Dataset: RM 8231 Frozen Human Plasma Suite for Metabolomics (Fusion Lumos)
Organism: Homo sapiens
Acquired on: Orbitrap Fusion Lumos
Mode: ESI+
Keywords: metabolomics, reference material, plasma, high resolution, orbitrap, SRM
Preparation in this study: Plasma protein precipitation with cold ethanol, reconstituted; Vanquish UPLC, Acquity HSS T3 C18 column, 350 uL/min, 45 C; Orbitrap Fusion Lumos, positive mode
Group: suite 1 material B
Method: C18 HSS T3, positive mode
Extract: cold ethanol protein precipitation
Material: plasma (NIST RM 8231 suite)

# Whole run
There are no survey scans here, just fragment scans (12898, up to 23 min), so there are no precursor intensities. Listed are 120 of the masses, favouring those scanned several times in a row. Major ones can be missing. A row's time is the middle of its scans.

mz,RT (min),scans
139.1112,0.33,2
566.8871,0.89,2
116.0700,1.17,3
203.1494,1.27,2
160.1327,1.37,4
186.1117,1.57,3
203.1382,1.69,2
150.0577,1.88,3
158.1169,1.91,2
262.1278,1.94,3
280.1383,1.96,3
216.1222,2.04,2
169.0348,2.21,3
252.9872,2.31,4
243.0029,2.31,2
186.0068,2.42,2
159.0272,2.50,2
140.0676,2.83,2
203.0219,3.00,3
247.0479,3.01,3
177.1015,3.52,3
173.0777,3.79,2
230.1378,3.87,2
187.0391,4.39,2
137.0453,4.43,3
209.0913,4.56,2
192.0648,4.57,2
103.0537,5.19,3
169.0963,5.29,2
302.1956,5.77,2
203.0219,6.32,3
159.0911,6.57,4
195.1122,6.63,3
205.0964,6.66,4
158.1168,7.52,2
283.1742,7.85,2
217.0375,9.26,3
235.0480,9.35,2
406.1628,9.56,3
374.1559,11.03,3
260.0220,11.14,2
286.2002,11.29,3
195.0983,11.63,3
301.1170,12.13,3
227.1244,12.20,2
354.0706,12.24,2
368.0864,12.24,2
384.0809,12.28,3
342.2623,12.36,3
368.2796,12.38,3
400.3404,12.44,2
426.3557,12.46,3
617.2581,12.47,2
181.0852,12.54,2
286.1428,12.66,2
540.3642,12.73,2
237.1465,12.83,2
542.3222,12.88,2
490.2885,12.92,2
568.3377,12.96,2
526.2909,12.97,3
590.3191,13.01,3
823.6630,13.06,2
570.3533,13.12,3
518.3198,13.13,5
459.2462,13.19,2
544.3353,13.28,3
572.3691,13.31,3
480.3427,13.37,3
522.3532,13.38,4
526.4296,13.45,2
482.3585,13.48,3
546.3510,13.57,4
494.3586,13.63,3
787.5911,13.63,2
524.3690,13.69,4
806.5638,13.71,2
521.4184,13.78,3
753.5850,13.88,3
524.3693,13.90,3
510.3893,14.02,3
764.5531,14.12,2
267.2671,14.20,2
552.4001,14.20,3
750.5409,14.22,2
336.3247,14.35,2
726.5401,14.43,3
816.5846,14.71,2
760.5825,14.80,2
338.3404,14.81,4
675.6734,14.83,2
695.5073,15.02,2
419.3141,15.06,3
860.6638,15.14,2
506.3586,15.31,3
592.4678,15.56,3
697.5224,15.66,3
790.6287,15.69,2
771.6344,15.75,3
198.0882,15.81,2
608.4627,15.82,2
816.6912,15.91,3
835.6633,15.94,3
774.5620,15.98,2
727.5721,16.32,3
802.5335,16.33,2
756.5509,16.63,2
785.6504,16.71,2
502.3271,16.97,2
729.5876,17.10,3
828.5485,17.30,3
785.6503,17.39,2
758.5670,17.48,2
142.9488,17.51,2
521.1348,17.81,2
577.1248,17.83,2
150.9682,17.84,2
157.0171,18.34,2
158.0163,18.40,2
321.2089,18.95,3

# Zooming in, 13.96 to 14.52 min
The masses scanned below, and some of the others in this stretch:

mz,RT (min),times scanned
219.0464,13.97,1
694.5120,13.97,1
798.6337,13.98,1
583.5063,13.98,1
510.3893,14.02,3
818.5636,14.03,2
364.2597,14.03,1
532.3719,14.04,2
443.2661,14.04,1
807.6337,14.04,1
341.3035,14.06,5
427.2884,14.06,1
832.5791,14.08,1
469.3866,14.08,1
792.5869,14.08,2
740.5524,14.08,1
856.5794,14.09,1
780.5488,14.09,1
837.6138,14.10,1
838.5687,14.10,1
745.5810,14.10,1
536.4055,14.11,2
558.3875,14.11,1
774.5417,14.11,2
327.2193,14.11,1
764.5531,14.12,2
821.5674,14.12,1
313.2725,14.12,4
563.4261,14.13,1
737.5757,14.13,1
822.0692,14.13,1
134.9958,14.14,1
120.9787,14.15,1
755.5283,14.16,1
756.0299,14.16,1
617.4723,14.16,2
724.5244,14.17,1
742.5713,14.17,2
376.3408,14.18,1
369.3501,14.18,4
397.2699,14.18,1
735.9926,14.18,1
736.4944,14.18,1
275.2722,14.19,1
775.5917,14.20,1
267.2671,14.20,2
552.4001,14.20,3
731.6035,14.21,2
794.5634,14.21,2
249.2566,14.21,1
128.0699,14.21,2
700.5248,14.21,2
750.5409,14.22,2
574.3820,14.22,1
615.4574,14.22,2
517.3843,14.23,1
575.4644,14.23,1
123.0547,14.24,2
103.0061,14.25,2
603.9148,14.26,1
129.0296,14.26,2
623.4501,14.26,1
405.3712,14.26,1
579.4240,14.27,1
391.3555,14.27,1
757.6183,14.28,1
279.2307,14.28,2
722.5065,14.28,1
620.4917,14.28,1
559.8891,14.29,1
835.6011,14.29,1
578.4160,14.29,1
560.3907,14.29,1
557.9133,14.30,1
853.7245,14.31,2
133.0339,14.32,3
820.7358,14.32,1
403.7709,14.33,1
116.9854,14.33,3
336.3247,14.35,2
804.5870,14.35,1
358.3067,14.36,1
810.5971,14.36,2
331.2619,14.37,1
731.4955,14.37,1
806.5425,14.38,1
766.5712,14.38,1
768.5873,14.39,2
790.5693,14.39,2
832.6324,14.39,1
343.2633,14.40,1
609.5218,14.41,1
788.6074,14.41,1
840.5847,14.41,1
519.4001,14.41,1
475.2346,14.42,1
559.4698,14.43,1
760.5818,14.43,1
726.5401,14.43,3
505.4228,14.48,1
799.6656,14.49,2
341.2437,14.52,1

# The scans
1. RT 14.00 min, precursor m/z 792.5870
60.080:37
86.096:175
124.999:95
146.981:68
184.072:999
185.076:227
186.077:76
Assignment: Peaks explained: 184.072 C5H15NO4P+, 86.096 C5H12N+. Probably PC O-38:6, C46H82NO7P, as [M+H]+. Confidence 0.88.

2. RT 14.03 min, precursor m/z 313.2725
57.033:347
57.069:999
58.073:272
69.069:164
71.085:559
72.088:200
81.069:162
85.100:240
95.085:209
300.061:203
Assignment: Fragment formulas: 95.085 C7H11+, 85.100 C6H13+, 71.085 C5H11+, 69.069 C5H9+, 57.069 C4H9+, 57.033 C3H5O+. A weak lead: MG 16:0, C19H38O4, [M+H-H2O]+. Confidence 0.50.

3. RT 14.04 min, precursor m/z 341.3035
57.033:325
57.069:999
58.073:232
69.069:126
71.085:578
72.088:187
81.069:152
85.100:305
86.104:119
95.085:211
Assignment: Fragment formulas: 71.085 C5H11+, 57.069 C4H9+, 57.033 C3H5O+. Probably MG 18:0, C21H42O4, as [M+H-H2O]+. Confidence 0.79.

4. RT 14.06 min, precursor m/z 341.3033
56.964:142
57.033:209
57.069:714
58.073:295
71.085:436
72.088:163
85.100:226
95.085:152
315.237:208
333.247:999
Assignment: Assigned product ions: 71.085 C5H11+, 57.069 C4H9+. Composition C21H41O3+; not identified further. Confidence 1.00.

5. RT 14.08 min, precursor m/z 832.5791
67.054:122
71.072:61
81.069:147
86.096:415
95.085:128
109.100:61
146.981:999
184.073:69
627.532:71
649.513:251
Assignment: Peaks explained: 146.981 C2H5NaO4P+, 109.100 C8H13+, 95.085 C7H11+, 86.096 C5H12N+, 81.069 C6H9+, 67.054 C5H7+. Likely formula C46H84NO8P ([M+Na]+, ion C46H84NNaO8P+). Confidence 0.84.

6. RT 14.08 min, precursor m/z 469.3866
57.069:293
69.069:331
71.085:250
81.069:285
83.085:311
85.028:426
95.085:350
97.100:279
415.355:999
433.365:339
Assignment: Fragments: 415.355 C28H47O2+, 95.085 C7H11+, 85.028 C4H5O2+. Formula only (level 4): C28H52O5, [M+H]+.

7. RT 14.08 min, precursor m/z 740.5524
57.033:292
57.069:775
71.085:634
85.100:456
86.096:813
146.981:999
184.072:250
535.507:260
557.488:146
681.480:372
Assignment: Fragments: 681.480 C37H71NaO7P+, 146.981 C2H5NaO4P+, 86.096 C5H12N+, 85.100 C6H13+, 71.085 C5H11+, 57.069 C4H9+. Probably PC O-32:1, C40H80NO7P, as [M+Na]+. Confidence 0.89.

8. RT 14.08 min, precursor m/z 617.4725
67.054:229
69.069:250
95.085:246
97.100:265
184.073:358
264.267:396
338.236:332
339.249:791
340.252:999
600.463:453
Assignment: Fragments with one fitting formula: 97.100 C7H13+, 95.085 C7H11+, 69.069 C5H9+, 67.054 C5H7+.

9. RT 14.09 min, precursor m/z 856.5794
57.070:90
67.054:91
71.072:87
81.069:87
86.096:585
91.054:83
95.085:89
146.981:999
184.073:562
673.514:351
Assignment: Fragment formulas: 146.981 C2H5NaO4P+, 86.096 C5H12N+, 67.054 C5H7+, 57.070 C4H9+. Likely formula C48H84NO8P ([M+Na]+, ion C48H84NNaO8P+). Confidence 0.90.

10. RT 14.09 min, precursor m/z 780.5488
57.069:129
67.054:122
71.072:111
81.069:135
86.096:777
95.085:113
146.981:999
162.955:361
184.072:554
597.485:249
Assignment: Assigned ions: 184.072 C5H15NO4P+, 95.085 C7H11+, 86.096 C5H12N+, 81.069 C6H9+, 67.054 C5H7+, 57.069 C4H9+. Best ion formula, uncertain: C44H79NO8P+. Confidence 0.69.

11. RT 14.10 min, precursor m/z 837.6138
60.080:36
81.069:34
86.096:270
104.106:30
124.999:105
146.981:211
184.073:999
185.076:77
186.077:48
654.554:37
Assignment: Best ion formula, uncertain: C46H88NNaO8P+. What was isolated is the M+1 isotope of that ion. Confidence 0.56.

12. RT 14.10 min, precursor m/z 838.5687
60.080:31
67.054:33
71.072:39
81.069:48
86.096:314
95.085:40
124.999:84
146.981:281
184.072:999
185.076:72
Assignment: Best ion formula, uncertain: C48H82NNaO7P+. Another ion of the same compound would help confirm this. Confidence 0.80.

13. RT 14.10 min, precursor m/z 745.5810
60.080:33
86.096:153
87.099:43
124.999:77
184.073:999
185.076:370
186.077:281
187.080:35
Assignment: Best ion formula, uncertain: C41H82N2O7P+. This spectrum alone may not be enough to confirm it. Confidence 0.61.

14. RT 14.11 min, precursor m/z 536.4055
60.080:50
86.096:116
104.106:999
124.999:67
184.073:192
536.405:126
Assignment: Probably LPC O-20:1, C28H58NO6P, as [M+H]+. Confidence 0.87.

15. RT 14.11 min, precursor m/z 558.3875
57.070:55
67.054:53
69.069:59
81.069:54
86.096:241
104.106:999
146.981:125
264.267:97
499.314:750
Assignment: Elutes with scan 14, and together they fit one molecule, C28H58NO6P, as [M+H]+ there and [M+Na]+ here. So this ion is probably C28H58NNaO6P+.

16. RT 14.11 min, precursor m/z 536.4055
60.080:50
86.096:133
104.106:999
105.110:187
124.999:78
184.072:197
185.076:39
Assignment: Assigned product ions: 184.072 C5H15NO4P+, 104.106 C5H14NO+, 86.096 C5H12N+. Probably LPC O-20:1, C28H58NO6P, as [M+H]+. Confidence 0.85.

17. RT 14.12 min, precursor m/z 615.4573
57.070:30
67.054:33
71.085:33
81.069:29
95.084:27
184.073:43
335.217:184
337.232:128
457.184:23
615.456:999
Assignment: Best ion formula, uncertain: C36H64NaO6+. This scan alone may not settle the call. Confidence 0.89.

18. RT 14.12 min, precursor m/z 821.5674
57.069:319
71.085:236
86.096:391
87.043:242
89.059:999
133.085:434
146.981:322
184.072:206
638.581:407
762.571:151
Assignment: Fragments with one fitting formula: 133.085 C6H13O3+, 89.059 C4H9O2+, 87.043 C4H7O2+, 86.096 C5H12N+, 57.069 C4H9+.

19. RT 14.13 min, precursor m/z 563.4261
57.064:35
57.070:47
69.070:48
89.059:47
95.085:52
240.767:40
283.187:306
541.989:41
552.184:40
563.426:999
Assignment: Assigned ions: 283.187 C14H28NaO4+, 95.085 C7H11+, 69.070 C5H9+. Best ion formula, uncertain: C32H60NaO6+. Confidence 0.69.

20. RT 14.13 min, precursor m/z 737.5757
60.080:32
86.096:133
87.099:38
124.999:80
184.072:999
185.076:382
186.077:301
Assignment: Fragments with one fitting formula: 86.096 C5H12N+. Ranked ion formulas (unconfirmed): C39H82N2O8P+ 0.17.

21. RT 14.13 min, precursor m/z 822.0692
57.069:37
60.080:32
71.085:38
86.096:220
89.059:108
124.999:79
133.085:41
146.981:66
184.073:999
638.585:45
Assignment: Fragments with one fitting formula: 89.059 C4H9O2+, 86.096 C5H12N+.

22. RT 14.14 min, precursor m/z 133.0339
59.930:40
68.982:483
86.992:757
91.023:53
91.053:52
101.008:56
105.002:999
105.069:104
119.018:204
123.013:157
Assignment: Probably not a sample metabolite as such: magnesium adduct ion, MgC3H9O4+. Confidence 0.97.

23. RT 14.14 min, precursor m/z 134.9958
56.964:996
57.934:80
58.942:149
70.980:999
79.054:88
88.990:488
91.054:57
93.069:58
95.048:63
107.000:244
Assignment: Probably not a sample metabolite as such: calcium adduct ion, CaC2H7O4+. Confidence 0.93.

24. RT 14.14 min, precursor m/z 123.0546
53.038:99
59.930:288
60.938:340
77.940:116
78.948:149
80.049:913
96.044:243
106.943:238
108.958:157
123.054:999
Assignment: Precursor loses HCN to 96.044, HNCO to 80.049. C6H6N2O, seen as [M+H]+; assigned to Nicotinamide, NC(=O)c1cccnc1.

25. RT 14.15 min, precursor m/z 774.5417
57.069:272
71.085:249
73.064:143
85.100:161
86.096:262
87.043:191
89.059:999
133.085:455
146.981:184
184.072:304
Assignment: Best ion formula, uncertain: C45H77NO7P+. This scan alone may not settle the call. Confidence 0.72.

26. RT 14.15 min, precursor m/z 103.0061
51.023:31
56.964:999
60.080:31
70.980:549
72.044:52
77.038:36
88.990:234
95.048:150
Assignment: Probably not a sample metabolite as such: calcium adduct ion, CaC2H7O2+. Confidence 0.65.

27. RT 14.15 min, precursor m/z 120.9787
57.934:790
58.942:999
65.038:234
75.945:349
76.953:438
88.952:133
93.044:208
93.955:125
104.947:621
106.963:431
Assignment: Reads as inorganic or metal-containing ion. Confidence 0.80.

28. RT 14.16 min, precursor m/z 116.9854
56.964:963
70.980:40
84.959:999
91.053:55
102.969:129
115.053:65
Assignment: Reads as inorganic or metal-containing ion. Confidence 0.80.

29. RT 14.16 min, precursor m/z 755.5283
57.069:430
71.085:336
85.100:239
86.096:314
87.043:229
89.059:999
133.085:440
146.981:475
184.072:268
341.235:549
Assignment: Fragments with one fitting formula: 133.085 C6H13O3+, 89.059 C4H9O2+, 86.096 C5H12N+, 71.085 C5H11+, 57.069 C4H9+.

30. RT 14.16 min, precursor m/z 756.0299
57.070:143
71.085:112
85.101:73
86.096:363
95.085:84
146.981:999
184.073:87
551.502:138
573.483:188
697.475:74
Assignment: Fragments with one fitting formula: 95.085 C7H11+, 86.096 C5H12N+, 85.101 C6H13+, 71.085 C5H11+, 57.070 C4H9+.

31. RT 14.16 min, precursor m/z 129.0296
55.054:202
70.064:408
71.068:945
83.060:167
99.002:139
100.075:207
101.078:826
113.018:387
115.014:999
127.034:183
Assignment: Probably not a sample metabolite as such: magnesium adduct ion, MgC6H5N2+. Confidence 0.91.

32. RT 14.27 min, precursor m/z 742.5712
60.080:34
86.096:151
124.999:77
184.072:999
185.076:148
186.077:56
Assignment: Fragment formulas: 184.072 C5H15NO4P+, 124.999 C2H6O4P+, 86.096 C5H12N+. [M+H]+ of PC O-34:3, C42H80NO7P (rule-based lipid annotation). Only the total of carbons and double bonds is known.

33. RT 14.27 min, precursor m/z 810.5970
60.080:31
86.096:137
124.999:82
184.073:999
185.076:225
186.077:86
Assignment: Fragment formulas: 184.073 C5H15NO4P+, 86.096 C5H12N+. Lipid: PC 38:4 (C46H84NO8P, [M+H]+).

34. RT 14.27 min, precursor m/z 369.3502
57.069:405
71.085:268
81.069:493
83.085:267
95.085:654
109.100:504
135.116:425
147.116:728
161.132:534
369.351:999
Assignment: Composition C27H45+; not identified further. Confidence 1.00.

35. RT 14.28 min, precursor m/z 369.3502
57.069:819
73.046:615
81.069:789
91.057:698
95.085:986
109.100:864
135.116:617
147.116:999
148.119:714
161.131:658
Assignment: Peaks explained: 147.116 C11H15+, 109.100 C8H13+, 95.085 C7H11+, 57.069 C4H9+. Composition C27H45+; not identified further. Confidence 1.00.

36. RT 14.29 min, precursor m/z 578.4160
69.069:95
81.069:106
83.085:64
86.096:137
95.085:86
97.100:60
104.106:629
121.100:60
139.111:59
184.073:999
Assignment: Fragments: 184.073 C5H15NO4P+, 104.106 C5H14NO+, 86.096 C5H12N+. LPC 22:1, C30H60NO7P, [M+H]+; lysophosphatidylcholine by its class-specific fragments. The chain is known only by its carbons and double bonds.

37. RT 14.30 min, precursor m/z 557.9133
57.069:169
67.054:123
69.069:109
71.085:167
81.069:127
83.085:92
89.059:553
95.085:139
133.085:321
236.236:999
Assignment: Fragments with one fitting formula: 133.085 C6H13O3+, 95.085 C7H11+, 89.059 C4H9O2+, 71.085 C5H11+, 57.069 C4H9+.

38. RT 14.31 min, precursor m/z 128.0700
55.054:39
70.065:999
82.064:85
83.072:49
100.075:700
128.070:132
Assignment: Assigned ions: 100.075 C5H10NO+, 82.064 C5H8N+, 70.065 C4H8N+. Composition C6H10NO2+; not identified further. Confidence 0.99.
Structure candidates for C6H9NO2 [M+H]+, most likely first:
  5,6,7,7a-tetrahydro-3H-pyrrolo[1,2-c][1,3]oxazol-1-one, O=C1OCN2CCCC12, p=21%
  other, p=79%

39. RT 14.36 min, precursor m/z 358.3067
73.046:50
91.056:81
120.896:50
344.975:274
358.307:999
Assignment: Composition C22H41NNaO+; not identified further. Another ion of the same compound would help confirm this.

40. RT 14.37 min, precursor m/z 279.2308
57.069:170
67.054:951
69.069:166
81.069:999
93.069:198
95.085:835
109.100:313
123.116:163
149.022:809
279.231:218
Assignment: Assigned ions: 109.100 C8H13+, 95.085 C7H11+, 93.069 C7H9+, 81.069 C6H9+, 67.054 C5H7+, 57.069 C4H9+. Composition C18H31O2+; not identified further. Confidence 1.00.

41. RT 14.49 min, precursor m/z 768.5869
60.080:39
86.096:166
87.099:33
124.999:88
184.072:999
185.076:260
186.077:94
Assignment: Assigned product ions: 184.072 C5H15NO4P+, 124.999 C2H6O4P+, 86.096 C5H12N+. Level 3: PC O-36:4 | C44H82NO7P | [M+H]+.

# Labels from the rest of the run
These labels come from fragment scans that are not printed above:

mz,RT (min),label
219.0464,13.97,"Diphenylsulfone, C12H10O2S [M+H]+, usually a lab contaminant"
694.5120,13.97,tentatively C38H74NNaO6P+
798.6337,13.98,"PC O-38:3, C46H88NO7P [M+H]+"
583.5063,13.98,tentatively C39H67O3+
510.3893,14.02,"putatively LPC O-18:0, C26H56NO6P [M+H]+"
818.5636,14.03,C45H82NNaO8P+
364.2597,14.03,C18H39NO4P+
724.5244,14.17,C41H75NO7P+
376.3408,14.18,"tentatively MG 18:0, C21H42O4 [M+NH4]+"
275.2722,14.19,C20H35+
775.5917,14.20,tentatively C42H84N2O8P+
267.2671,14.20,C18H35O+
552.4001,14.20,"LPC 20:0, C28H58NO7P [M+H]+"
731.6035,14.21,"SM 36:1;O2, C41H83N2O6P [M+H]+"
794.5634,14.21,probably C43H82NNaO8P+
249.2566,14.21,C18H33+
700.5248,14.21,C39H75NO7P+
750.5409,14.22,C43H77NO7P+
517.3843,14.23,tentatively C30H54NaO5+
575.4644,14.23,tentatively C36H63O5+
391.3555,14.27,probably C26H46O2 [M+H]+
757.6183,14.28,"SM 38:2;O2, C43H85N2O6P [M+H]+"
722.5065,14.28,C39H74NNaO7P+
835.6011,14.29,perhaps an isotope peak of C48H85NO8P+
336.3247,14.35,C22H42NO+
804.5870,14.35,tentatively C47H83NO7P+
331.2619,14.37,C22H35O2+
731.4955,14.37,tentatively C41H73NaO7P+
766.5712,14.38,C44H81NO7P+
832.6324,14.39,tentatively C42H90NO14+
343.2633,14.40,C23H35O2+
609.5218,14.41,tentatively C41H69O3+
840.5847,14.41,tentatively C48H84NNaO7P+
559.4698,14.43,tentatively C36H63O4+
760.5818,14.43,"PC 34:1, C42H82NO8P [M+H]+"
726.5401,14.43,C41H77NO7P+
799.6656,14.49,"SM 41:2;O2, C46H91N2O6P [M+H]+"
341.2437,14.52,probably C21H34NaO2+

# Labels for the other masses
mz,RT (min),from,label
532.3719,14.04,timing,probably [M+Na]+ of the molecule that gives 510.3893 (putatively LPC O-18:0)
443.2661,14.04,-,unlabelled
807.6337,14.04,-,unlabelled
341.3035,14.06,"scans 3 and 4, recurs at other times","likely MG 18:0, C21H42O4 [M+H-H2O]+ (perhaps background, or a peak's tail)"
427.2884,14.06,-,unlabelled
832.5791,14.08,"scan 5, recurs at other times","probably C46H84NO8P [M+Na]+ (perhaps background, or a peak's tail)"
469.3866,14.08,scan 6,probably C28H52O5 [M+H]+
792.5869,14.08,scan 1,"likely PC O-38:6, C46H82NO7P [M+H]+"
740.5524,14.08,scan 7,"likely PC O-32:1, C40H80NO7P [M+Na]+"
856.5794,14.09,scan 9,probably C48H84NO8P [M+Na]+
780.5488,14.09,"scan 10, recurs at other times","tentatively C44H79NO8P+ (perhaps background, or a peak's tail)"
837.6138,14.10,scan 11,perhaps an isotope peak of C46H88NNaO8P+
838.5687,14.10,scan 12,tentatively C48H82NNaO7P+
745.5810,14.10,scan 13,tentatively C41H82N2O7P+
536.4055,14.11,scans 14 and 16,"likely LPC O-20:1, C28H58NO6P [M+H]+"
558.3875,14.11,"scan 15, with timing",probably [M+Na]+ of the molecule that gives 536.4055 (likely LPC O-20:1)
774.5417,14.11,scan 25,tentatively C45H77NO7P+
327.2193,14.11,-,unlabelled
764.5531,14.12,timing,probably [M+Na]+ of the molecule that gives 742.5713 (PC O-34:3)
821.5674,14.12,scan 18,unlabelled
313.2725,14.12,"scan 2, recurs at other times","tentatively MG 16:0, C19H38O4 [M+H-H2O]+ (perhaps background, or a peak's tail)"
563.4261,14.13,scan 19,tentatively C32H60NaO6+
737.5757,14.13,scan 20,unlabelled
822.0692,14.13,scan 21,unlabelled
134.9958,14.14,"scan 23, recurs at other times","probably a calcium adduct ion (perhaps background, or a peak's tail)"
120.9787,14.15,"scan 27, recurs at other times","probably an inorganic or metal-containing ion (perhaps background, or a peak's tail)"
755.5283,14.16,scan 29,unlabelled
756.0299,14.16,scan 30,unlabelled
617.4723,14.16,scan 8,unlabelled
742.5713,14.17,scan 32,"PC O-34:3, C42H80NO7P [M+H]+"
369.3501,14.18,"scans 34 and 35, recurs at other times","C27H45+ (perhaps background, or a peak's tail)"
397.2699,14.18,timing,probably [M+K]+ of the molecule that gives 376.3408 (tentatively MG 18:0)
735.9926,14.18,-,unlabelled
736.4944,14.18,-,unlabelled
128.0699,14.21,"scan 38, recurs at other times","C6H10NO2+ (perhaps background, or a peak's tail)"
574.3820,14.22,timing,probably [M+Na]+ of the molecule that gives 552.4001 (LPC 20:0)
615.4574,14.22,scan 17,tentatively C36H64NaO6+
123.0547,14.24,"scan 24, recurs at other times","likely Nicotinamide, C6H6N2O [M+H]+ (perhaps background, or a peak's tail)"
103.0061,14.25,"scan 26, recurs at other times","probably a calcium adduct ion (perhaps background, or a peak's tail)"
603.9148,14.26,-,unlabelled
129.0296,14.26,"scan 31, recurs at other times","probably a magnesium adduct ion (perhaps background, or a peak's tail)"
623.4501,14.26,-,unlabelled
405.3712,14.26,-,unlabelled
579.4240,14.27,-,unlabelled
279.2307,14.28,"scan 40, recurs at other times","C18H31O2+ (perhaps background, or a peak's tail)"
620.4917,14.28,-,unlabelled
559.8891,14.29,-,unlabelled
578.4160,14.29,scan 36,"LPC 22:1, C30H60NO7P [M+H]+"
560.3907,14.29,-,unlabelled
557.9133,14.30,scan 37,unlabelled
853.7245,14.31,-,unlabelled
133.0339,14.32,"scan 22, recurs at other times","probably a magnesium adduct ion (perhaps background, or a peak's tail)"
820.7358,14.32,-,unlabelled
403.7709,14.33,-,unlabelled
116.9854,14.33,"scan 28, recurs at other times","probably an inorganic or metal-containing ion (perhaps background, or a peak's tail)"
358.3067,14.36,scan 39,probably C22H41NNaO+
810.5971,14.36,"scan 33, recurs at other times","PC 38:4, C46H84NO8P [M+H]+ (perhaps background, or a peak's tail)"
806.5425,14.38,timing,probably [M+K]+ of the molecule that gives 768.5873 (PC O-36:4)
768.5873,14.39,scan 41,"PC O-36:4, C44H82NO7P [M+H]+"
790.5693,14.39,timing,probably [M+Na]+ of the molecule that gives 768.5873 (PC O-36:4)
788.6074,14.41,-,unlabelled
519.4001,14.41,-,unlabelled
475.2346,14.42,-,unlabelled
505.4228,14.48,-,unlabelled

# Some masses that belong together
- At 14.02 min, 2 masses probably come from one molecule, putatively LPC O-18:0 (C26H56NO6P): 510.3893 [M+H]+ and 532.3719 [M+Na]+.
- At 14.11 min, 2 masses probably come from one molecule, likely LPC O-20:1 (C28H58NO6P): 536.4055 [M+H]+ and 558.3875 [M+Na]+.
- At 14.17 min, 2 masses probably come from one molecule, PC O-34:3 (C42H80NO7P): 742.5713 [M+H]+ and 764.5531 [M+Na]+.
- At 14.18 min, 2 masses probably come from one molecule, tentatively MG 18:0 (C21H42O4): 376.3408 [M+NH4]+ and 397.2699 [M+K]+.
- At 14.20 min, 2 masses probably come from one molecule, LPC 20:0 (C28H58NO7P): 552.4001 [M+H]+ and 574.3820 [M+Na]+.
- At 14.39 min, 3 masses probably come from one molecule, PC O-36:4 (C44H82NO7P): 768.5873 [M+H]+, 790.5693 [M+Na]+ and 806.5425 [M+K]+.